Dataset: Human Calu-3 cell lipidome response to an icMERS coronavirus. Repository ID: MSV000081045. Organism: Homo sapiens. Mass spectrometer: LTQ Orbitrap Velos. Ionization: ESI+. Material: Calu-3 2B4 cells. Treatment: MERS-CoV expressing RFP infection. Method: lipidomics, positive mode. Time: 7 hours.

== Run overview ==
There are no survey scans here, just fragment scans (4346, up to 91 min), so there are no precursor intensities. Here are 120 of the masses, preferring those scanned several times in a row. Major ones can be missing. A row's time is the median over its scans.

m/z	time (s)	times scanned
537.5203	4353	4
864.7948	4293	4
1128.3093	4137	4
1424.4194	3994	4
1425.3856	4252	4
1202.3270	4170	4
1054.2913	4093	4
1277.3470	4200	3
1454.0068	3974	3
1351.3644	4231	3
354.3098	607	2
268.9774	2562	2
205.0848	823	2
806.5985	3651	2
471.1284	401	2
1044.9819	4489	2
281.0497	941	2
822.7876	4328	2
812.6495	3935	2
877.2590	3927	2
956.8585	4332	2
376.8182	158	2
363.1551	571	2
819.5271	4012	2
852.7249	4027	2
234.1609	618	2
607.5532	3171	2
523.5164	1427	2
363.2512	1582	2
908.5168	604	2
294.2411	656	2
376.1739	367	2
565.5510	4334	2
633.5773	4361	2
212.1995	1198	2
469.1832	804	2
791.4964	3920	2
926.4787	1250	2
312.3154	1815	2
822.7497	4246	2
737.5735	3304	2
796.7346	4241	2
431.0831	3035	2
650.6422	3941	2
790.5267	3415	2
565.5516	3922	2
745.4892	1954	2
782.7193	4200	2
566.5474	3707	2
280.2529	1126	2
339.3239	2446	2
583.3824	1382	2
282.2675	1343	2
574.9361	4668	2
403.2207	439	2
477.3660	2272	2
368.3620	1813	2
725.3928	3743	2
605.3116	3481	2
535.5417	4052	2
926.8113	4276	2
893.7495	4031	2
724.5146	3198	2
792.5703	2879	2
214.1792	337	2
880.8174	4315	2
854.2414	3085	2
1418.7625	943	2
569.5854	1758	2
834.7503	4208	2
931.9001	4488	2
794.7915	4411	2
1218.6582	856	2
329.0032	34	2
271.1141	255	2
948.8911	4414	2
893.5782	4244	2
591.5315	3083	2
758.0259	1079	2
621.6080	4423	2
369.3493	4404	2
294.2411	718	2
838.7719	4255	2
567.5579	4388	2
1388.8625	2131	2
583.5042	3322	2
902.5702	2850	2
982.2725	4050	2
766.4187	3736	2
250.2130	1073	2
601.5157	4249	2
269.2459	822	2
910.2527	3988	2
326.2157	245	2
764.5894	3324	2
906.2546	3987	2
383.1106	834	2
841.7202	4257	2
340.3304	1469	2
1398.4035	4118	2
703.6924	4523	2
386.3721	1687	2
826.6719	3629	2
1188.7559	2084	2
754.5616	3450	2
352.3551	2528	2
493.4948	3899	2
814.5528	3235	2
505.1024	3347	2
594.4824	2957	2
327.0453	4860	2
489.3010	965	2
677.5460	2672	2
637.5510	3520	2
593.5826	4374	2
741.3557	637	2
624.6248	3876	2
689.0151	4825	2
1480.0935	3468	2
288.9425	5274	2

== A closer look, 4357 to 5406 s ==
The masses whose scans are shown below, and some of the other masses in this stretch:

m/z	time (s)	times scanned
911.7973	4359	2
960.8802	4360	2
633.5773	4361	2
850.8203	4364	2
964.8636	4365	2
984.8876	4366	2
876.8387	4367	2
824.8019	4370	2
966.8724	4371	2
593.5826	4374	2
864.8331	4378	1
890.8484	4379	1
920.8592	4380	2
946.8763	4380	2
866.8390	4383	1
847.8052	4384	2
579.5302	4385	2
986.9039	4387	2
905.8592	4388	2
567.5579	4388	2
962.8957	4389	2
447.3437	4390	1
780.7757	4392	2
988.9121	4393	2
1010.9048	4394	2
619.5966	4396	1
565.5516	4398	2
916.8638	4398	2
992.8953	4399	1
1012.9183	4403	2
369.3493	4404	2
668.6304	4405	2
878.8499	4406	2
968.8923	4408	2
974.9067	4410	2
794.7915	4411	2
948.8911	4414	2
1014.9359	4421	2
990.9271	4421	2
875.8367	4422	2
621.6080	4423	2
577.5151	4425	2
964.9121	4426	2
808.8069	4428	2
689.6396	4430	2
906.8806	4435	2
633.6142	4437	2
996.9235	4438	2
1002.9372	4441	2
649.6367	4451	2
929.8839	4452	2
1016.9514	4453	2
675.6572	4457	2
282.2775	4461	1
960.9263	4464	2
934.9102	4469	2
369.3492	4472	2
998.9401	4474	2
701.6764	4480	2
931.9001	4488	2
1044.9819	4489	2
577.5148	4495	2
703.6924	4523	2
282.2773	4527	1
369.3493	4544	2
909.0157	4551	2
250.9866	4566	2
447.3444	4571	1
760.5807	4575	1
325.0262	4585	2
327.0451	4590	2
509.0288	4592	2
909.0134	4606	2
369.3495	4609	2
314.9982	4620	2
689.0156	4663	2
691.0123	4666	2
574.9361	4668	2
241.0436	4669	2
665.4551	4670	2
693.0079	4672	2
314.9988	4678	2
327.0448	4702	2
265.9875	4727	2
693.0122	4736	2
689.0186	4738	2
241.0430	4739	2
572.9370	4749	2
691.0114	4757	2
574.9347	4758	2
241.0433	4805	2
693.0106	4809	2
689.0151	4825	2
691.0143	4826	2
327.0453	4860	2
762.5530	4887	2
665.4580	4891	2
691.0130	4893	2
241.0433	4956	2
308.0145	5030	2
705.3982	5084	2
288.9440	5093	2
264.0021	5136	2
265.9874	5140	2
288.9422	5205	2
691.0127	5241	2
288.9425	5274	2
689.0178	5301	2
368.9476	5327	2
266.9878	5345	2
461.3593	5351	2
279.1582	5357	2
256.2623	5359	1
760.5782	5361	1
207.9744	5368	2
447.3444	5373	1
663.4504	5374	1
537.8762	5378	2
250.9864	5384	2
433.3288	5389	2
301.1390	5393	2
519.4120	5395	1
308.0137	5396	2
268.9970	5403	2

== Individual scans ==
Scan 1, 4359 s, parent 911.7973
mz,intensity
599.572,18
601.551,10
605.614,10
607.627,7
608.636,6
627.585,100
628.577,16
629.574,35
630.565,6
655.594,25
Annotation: The ion is C57H108NaO6+. This scan alone may not settle the call.

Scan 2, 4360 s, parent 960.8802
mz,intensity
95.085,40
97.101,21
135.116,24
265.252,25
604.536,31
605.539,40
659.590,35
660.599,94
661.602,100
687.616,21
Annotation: The ion is C61H116NO6+. The selected precursor is its M+2 isotope peak.

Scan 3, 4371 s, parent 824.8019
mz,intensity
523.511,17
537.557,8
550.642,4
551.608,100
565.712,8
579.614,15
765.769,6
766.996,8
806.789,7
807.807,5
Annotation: Tentative composition C52H106NO5+.

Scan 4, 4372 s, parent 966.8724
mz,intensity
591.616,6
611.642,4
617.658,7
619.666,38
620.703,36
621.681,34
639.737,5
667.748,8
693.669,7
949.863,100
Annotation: Tentative composition C63H114NO5+. The selected precursor is its M+2 isotope peak.

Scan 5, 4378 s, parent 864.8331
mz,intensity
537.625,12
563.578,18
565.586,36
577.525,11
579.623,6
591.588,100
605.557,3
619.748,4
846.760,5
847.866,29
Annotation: Tentative composition C55H110NO5+.

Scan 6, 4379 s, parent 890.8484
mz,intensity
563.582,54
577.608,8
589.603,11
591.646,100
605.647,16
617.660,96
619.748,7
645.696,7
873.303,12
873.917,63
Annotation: Tentative composition C57H112NO5+.

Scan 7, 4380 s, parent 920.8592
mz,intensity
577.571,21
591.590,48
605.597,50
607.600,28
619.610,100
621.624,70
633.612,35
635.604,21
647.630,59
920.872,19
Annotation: Tentative composition C58H114NO6+.

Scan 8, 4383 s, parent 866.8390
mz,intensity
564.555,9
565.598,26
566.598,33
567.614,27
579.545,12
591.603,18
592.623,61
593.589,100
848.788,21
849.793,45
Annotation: Tentative composition C55H110NO5+. The selected precursor is its M+2 isotope peak.

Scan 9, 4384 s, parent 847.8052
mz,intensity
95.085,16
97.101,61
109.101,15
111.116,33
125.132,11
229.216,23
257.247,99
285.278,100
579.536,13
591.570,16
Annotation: Tentative composition C55H107O5+.
Assigned peaks:
- 95.085 = C7H11+
- 97.101 = C7H13+
- 109.101 = C8H13+
- 111.116 = C8H15+
- 125.132 = C9H17+
- 229.216 = C14H29O2+
- 257.247 = C16H33O2+
- 285.278 = C18H37O2+
- 591.570 = C39H75O3+

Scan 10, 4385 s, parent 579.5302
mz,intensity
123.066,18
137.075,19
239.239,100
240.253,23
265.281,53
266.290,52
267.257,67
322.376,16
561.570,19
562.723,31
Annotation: Tentative composition C37H71O4+. This scan alone may not settle the call.

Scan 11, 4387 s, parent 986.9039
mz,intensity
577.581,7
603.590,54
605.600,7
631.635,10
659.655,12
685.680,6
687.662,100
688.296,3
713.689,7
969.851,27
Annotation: C63H120NO6+; most likely C63H116O6 as [M+NH4]+. No structure assigned. This scan alone may not settle the call.
Assigned peaks:
- 687.662 = C46H87O3+

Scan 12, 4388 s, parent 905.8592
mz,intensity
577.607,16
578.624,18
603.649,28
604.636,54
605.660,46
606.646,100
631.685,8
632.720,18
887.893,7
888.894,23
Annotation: Tentative composition C57H113N2O5+. This scan alone may not settle the call.

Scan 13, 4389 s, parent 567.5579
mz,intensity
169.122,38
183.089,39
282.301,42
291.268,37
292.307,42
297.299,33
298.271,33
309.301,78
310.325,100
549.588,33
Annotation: Tentative composition C39H71N2+. This scan alone may not settle the call.

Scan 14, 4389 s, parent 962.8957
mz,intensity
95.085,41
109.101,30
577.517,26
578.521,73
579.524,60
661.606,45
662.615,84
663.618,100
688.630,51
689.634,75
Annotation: Tentative composition C61H118NO6+. The selected precursor is its M+2 isotope peak.

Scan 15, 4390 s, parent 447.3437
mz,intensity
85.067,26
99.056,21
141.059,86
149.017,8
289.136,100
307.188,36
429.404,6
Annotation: Tentative composition C28H47O4+. This scan alone may not settle the call. Some main peaks are unassigned, so the spectrum may be mixed.

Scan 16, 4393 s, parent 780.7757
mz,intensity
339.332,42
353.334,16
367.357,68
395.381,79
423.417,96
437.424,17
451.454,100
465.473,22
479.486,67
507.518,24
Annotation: Tentative composition C50H102NO4+. This scan alone may not settle the call.

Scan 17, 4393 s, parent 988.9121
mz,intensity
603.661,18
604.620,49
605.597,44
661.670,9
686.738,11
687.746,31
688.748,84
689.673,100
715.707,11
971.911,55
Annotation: Tentative composition C63H120NO6+. The selected precursor is its M+2 isotope peak.

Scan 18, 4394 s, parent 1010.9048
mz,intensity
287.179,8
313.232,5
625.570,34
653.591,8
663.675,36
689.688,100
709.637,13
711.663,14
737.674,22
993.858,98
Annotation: Tentative composition C65H120NO6+.

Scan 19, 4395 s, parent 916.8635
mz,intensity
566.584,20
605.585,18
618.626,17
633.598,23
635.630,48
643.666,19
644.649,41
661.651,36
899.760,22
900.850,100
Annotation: Tentative composition C59H114NO5+.

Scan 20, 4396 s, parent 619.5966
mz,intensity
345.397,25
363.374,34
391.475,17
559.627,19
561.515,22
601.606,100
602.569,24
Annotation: Likely inorganic or metal-containing ion.

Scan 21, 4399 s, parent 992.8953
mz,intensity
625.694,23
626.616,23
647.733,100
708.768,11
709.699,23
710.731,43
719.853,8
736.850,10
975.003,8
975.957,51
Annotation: Tentative composition C65H118NO5+. This scan alone may not settle the call.

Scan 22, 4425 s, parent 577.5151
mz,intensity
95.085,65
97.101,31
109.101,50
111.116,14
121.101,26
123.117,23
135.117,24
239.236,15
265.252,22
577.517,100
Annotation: The ion is C37H69O4+. Likely class: Glycerolipids.
Assigned peaks:
- 95.085 = C7H11+
- 97.101 = C7H13+
- 109.101 = C8H13+
- 111.116 = C8H15+
- 121.101 = C9H13+
- 123.117 = C9H15+
- 135.117 = C10H15+
- 239.236 = C16H31O+
- 265.252 = C18H33O+
- 577.517 = precursor

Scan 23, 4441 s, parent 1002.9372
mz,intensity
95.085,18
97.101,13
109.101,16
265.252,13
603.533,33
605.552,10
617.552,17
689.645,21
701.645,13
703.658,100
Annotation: Level 3: TG 61:2 | C64H120O6 | [M+NH4]+. Only the total of carbons and double bonds is known.
Assigned peaks:
- 95.085 = C7H11+
- 97.101 = C7H13+
- 109.101 = C8H13+
- 265.252 = C18H33O+
- 603.533 = C39H71O4+
- 689.645 = C45H85O4+
- 701.645 = C46H85O4+
- 703.658 = C46H87O4+

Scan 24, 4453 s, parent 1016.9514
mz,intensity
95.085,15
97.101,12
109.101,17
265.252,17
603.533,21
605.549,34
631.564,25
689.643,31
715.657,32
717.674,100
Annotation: [M+NH4]+ of TG 62:2, C65H122O6 (rule-based lipid annotation).
Assigned peaks:
- 95.085 = C7H11+
- 97.101 = C7H13+
- 109.101 = C8H13+
- 265.252 = C18H33O+
- 603.533 = C39H71O4+
- 605.549 = C39H73O4+
- 631.564 = C41H75O4+
- 689.643 = C45H85O4+
- 715.657 = C47H87O4+
- 717.674 = C47H89O4+

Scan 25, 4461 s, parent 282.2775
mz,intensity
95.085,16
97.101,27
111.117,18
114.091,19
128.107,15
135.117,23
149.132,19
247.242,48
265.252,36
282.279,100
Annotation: Lipid FA 18:1 amide (C18H35NO, [M+H]+), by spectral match. Belongs to fatty acid amide.
Assigned peaks:
- 95.085 = C7H11+
- 97.101 = C7H13+
- 111.117 = C8H15+
- 114.091 = C6H12NO+
- 128.107 = C7H14NO+
- 135.117 = C10H15+
- 149.132 = C11H17+
- 247.242 = C18H31+ loss of H2O + NH3
- 265.252 = C18H33O+ loss of NH3
- 282.279 = precursor

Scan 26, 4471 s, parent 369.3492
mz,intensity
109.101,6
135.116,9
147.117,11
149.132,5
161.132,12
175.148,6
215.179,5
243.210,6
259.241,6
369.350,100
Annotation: The ion is C27H45+. Likely class: Steroids and steroid derivatives.
Assigned peaks:
- 109.101 = C8H13+
- 135.116 = C10H15+
- 147.117 = C11H15+
- 149.132 = C11H17+
- 161.132 = C12H17+
- 175.148 = C13H19+
- 215.179 = C16H23+
- 243.210 = C18H27+
- 259.241 = C19H31+
- 369.350 = precursor

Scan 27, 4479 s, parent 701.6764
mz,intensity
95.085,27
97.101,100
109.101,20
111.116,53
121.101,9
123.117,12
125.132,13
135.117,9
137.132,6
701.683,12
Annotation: Formula only (level 4): C47H88O3, [M+H]+.
Assigned peaks:
- 95.085 = C7H11+
- 97.101 = C7H13+
- 109.101 = C8H13+
- 111.116 = C8H15+
- 121.101 = C9H13+
- 123.117 = C9H15+
- 125.132 = C9H17+
- 135.117 = C10H15+
- 137.132 = C10H17+
- 701.683 = precursor

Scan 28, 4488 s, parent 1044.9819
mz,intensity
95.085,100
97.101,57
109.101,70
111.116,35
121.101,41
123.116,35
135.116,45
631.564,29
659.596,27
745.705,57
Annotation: Tentative composition C67H130NO6+.
Assigned peaks:
- 95.085 = C7H11+
- 97.101 = C7H13+
- 109.101 = C8H13+
- 111.116 = C8H15+
- 121.101 = C9H13+
- 123.116 = C9H15+
- 135.116 = C10H15+
- 631.564 = C41H75O4+
- 659.596 = C43H79O4+
- 745.705 = C49H93O4+

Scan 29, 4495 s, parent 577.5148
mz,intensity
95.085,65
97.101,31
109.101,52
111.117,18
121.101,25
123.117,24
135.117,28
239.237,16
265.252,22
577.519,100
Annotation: The ion is C37H69O4+. Likely class: Glycerolipids.
Assigned peaks:
- 95.085 = C7H11+
- 97.101 = C7H13+
- 109.101 = C8H13+
- 111.117 = C8H15+
- 121.101 = C9H13+
- 123.117 = C9H15+
- 135.117 = C10H15+
- 239.237 = C16H31O+
- 265.252 = C18H33O+
- 577.519 = precursor

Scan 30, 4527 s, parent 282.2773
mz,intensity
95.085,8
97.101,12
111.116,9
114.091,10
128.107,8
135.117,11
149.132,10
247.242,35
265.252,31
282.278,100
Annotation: [M+H]+ of FA 18:1 amide, C18H35NO; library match, given at the level the spectrum supports. Belongs to fatty acid amide.
Assigned peaks:
- 95.085 = C7H11+
- 97.101 = C7H13+
- 111.116 = C8H15+
- 114.091 = C6H12NO+
- 128.107 = C7H14NO+
- 135.117 = C10H15+
- 149.132 = C11H17+
- 247.242 = C18H31+ loss of H2O + NH3
- 265.252 = C18H33O+ loss of NH3
- 282.278 = precursor

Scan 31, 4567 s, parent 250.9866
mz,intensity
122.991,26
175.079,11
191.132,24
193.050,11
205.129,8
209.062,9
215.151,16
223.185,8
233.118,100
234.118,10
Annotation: Likely inorganic or metal-containing ion. This scan alone may not settle the call.

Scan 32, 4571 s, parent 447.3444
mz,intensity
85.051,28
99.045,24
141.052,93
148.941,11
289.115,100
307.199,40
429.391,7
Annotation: Tentative composition C28H47O4+. This scan alone may not settle the call. Some main peaks are unassigned, so the spectrum may be mixed.

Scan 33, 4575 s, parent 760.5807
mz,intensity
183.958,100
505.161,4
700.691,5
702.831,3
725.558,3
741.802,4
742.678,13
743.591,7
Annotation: Tentative composition C42H83NO8P+. This scan alone may not settle the call. Some main peaks are unassigned, so the spectrum may be mixed.

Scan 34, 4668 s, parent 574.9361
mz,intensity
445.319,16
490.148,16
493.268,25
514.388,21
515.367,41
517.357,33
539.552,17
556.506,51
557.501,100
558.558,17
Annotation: Likely inorganic or metal-containing ion. This scan alone may not settle the call.

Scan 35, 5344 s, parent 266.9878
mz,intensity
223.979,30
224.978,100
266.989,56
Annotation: Likely inorganic or metal-containing ion.

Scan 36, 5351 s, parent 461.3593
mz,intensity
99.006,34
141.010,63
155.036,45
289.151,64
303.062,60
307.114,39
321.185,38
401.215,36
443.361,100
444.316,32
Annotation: Tentative composition C29H49O4+. This scan alone may not settle the call. Some main peaks are unassigned, so the spectrum may be mixed.

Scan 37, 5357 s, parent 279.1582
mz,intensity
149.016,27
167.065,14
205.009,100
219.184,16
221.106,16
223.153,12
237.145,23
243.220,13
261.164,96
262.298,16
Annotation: The ion is C16H23O4+. This scan alone may not settle the call. Some main peaks are unassigned, so the spectrum may be mixed.

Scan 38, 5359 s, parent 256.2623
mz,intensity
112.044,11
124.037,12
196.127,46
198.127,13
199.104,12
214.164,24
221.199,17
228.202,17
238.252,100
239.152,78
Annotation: Tentative composition C16H34NO+. Some main peaks are unassigned, so the spectrum may be mixed.

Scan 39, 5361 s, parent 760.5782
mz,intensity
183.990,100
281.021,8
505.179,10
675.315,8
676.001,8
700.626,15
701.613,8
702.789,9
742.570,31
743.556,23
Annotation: Tentative composition C42H83NO8P+. This scan alone may not settle the call.

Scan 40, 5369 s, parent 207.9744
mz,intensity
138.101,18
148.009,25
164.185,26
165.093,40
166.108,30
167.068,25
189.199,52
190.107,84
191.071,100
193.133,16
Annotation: Unassigned.

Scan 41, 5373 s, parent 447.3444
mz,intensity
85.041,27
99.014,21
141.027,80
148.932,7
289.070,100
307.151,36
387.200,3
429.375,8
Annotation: Tentative composition C28H47O4+. This scan alone may not settle the call. Some main peaks are unassigned, so the spectrum may be mixed.

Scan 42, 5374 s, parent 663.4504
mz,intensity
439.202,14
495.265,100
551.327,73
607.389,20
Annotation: Tentatively Tris(2,4-di-tert-butylphenyl)phosphate, CC(C)(C)c1ccc(OP(=O)(Oc2ccc(C(C)(C)C)cc2C(C)(C)C)Oc2ccc(C(C)(C)C)cc2C(C)(C)C)c(C(C)(C)C)c1 (C42H63O4P, [M+H]+). Likely class: Organic phosphoric acids and derivatives.
Assigned peaks:
- 439.202 = C26H32O4P+
- 495.265 = C30H40O4P+
- 551.327 = C34H48O4P+
- 607.389 = C38H56O4P+ loss of C4H8
Chance of each structure for C42H63O4P [M+H]+:
- Tris(2,4-di-tert-butylphenyl)phosphate, CC(C)(C)c1ccc(OP(=O)(Oc2ccc(C(C)(C)C)cc2C(C)(C)C)Oc2ccc(C(C)(C)C)cc2C(C)(C)C)c(C(C)(C)C)c1 (0.54)
- tris(3,5-ditert-butylphenyl) phosphate, CC(C)(C)c1cc(OP(=O)(Oc2cc(C(C)(C)C)cc(C(C)(C)C)c2)Oc2cc(C(C)(C)C)cc(C(C)(C)C)c2)cc(C(C)(C)C)c1 (0.04)
- not listed (0.42)

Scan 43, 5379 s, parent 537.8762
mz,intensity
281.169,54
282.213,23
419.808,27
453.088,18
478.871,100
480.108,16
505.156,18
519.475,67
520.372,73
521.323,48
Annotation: Likely inorganic or metal-containing ion. This scan alone may not settle the call.

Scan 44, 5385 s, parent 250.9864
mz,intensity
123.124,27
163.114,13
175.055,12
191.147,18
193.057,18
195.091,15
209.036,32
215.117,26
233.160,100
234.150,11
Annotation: Likely inorganic or metal-containing ion. This scan alone may not settle the call.

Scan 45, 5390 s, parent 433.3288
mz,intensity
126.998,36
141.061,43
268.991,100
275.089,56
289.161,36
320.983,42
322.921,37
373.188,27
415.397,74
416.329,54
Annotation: Tentative composition C27H45O4+. Some main peaks are unassigned, so the spectrum may be mixed.

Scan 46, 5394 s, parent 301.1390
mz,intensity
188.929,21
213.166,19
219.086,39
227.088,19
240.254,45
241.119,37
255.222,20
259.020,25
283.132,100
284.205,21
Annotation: The ion is C16H22NaO4+. Another ion of the same compound would help confirm this. Some main peaks are unassigned, so the spectrum may be mixed.

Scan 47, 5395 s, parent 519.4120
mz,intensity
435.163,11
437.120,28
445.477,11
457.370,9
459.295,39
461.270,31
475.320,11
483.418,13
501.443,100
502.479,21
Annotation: Tentative composition C31H55N2O4+. This scan alone may not settle the call. Some main peaks are unassigned, so the spectrum may be mixed.

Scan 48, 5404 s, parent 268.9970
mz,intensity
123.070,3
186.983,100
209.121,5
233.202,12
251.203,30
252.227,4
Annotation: Reads as salt cluster ion (C6H9O6Na4+). This scan alone may not settle the call.

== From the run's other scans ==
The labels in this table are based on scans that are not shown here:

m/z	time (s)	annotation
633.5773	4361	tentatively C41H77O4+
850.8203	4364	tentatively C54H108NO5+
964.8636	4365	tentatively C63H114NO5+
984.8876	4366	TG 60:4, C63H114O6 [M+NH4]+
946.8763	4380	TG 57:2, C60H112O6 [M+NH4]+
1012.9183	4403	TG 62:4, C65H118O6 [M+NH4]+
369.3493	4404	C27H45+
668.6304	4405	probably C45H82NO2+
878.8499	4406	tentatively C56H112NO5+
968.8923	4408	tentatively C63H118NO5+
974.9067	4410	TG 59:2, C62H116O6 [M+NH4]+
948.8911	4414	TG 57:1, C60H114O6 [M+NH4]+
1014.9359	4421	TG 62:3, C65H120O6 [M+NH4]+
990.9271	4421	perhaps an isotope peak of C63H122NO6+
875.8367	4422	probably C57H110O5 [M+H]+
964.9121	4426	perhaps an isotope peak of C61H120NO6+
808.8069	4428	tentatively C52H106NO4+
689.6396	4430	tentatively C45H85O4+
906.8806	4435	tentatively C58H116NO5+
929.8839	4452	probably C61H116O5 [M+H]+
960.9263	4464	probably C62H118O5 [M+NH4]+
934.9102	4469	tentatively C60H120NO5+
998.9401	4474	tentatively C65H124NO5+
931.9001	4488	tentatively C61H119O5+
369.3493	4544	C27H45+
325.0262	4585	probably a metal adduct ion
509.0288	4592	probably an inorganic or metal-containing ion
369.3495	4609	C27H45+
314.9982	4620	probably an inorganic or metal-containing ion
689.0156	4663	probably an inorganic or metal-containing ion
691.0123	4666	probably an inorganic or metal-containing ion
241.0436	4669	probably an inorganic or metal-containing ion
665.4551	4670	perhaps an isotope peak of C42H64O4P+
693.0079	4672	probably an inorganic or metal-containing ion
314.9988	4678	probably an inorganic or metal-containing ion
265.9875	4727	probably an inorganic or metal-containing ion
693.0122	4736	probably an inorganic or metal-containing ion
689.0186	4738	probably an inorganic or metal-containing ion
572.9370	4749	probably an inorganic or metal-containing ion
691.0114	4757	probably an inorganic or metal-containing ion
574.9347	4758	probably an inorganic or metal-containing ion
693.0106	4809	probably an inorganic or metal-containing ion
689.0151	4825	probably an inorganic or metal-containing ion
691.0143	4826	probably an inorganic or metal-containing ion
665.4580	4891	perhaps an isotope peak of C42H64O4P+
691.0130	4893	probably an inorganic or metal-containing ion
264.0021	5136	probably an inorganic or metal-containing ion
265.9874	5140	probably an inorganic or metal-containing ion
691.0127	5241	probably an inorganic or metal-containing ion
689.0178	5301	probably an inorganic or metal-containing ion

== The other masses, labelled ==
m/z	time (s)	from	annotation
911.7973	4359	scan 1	probably C57H108NaO6+
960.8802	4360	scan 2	perhaps an isotope peak of C61H116NO6+
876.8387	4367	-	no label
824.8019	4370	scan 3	tentatively C52H106NO5+
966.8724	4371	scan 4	perhaps an isotope peak of C63H114NO5+
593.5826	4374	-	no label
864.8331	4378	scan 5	tentatively C55H110NO5+
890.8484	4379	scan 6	tentatively C57H112NO5+
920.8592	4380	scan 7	tentatively C58H114NO6+
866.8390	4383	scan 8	perhaps an isotope peak of C55H110NO5+
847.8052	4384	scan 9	tentatively C55H107O5+
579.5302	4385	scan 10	tentatively C37H71O4+
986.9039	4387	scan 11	probably C63H116O6 [M+NH4]+
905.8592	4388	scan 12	tentatively C57H113N2O5+
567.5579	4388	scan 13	tentatively C39H71N2+
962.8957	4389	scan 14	perhaps an isotope peak of C61H118NO6+
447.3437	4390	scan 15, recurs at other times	tentatively C28H47O4+ (the spectrum may be mixed) (perhaps background, or a peak's tail)
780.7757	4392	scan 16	tentatively C50H102NO4+
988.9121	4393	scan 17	perhaps an isotope peak of C63H120NO6+
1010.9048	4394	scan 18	tentatively C65H120NO6+
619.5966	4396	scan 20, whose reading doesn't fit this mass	no label
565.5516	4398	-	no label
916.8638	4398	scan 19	tentatively C59H114NO5+
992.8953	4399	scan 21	tentatively C65H118NO5+
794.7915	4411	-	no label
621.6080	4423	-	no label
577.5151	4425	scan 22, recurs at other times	C37H69O4+ (perhaps background, or a peak's tail)
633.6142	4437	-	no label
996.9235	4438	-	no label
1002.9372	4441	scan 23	TG 61:2, C64H120O6 [M+NH4]+
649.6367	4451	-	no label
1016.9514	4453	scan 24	TG 62:2, C65H122O6 [M+NH4]+
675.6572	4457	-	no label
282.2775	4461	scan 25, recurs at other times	putatively FA 18:1 amide, C18H35NO [M+H]+, usually a lab contaminant (perhaps background, or a peak's tail)
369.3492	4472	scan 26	C27H45+
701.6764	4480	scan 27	probably C47H88O3 [M+H]+
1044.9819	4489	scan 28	tentatively C67H130NO6+
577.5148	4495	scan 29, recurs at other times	C37H69O4+ (perhaps background, or a peak's tail)
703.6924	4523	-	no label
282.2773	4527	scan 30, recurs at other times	putatively FA 18:1 amide, C18H35NO [M+H]+, usually a lab contaminant (perhaps background, or a peak's tail)
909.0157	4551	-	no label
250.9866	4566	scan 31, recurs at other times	probably an inorganic or metal-containing ion (perhaps background, or a peak's tail)
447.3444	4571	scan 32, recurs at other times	tentatively C28H47O4+ (the spectrum may be mixed) (perhaps background, or a peak's tail)
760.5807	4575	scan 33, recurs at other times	tentatively C42H83NO8P+ (the spectrum may be mixed) (perhaps background, or a peak's tail)
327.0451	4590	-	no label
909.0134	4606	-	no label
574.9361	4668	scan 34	probably an inorganic or metal-containing ion
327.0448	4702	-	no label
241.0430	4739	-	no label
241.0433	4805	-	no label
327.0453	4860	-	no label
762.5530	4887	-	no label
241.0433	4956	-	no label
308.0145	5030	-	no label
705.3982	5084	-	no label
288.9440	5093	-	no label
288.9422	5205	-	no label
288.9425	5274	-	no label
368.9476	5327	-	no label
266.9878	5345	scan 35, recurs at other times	probably an inorganic or metal-containing ion (perhaps background, or a peak's tail)
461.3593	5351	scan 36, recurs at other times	tentatively C29H49O4+ (the spectrum may be mixed) (perhaps background, or a peak's tail)
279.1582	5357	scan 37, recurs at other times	probably C16H23O4+ (the spectrum may be mixed) (perhaps background, or a peak's tail)
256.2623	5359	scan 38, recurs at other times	tentatively C16H34NO+ (the spectrum may be mixed) (perhaps background, or a peak's tail)
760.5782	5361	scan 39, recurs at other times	tentatively C42H83NO8P+ (perhaps background, or a peak's tail)
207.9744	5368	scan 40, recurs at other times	no label (perhaps background, or a peak's tail)
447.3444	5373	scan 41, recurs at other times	tentatively C28H47O4+ (the spectrum may be mixed) (perhaps background, or a peak's tail)
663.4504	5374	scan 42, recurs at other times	tentatively Tris(2,4-di-tert-butylphenyl)phosphate, C42H63O4P [M+H]+, usually a lab contaminant (perhaps background, or a peak's tail)
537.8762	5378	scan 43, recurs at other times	probably an inorganic or metal-containing ion (perhaps background, or a peak's tail)
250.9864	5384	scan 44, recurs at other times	probably an inorganic or metal-containing ion (perhaps background, or a peak's tail)
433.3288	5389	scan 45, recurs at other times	tentatively C27H45O4+ (the spectrum may be mixed) (perhaps background, or a peak's tail)
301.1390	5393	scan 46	probably C16H22NaO4+ (the spectrum may be mixed)
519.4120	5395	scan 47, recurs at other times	tentatively C31H55N2O4+ (the spectrum may be mixed) (perhaps background, or a peak's tail)
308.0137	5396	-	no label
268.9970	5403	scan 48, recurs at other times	probably a salt cluster ion (perhaps background, or a peak's tail)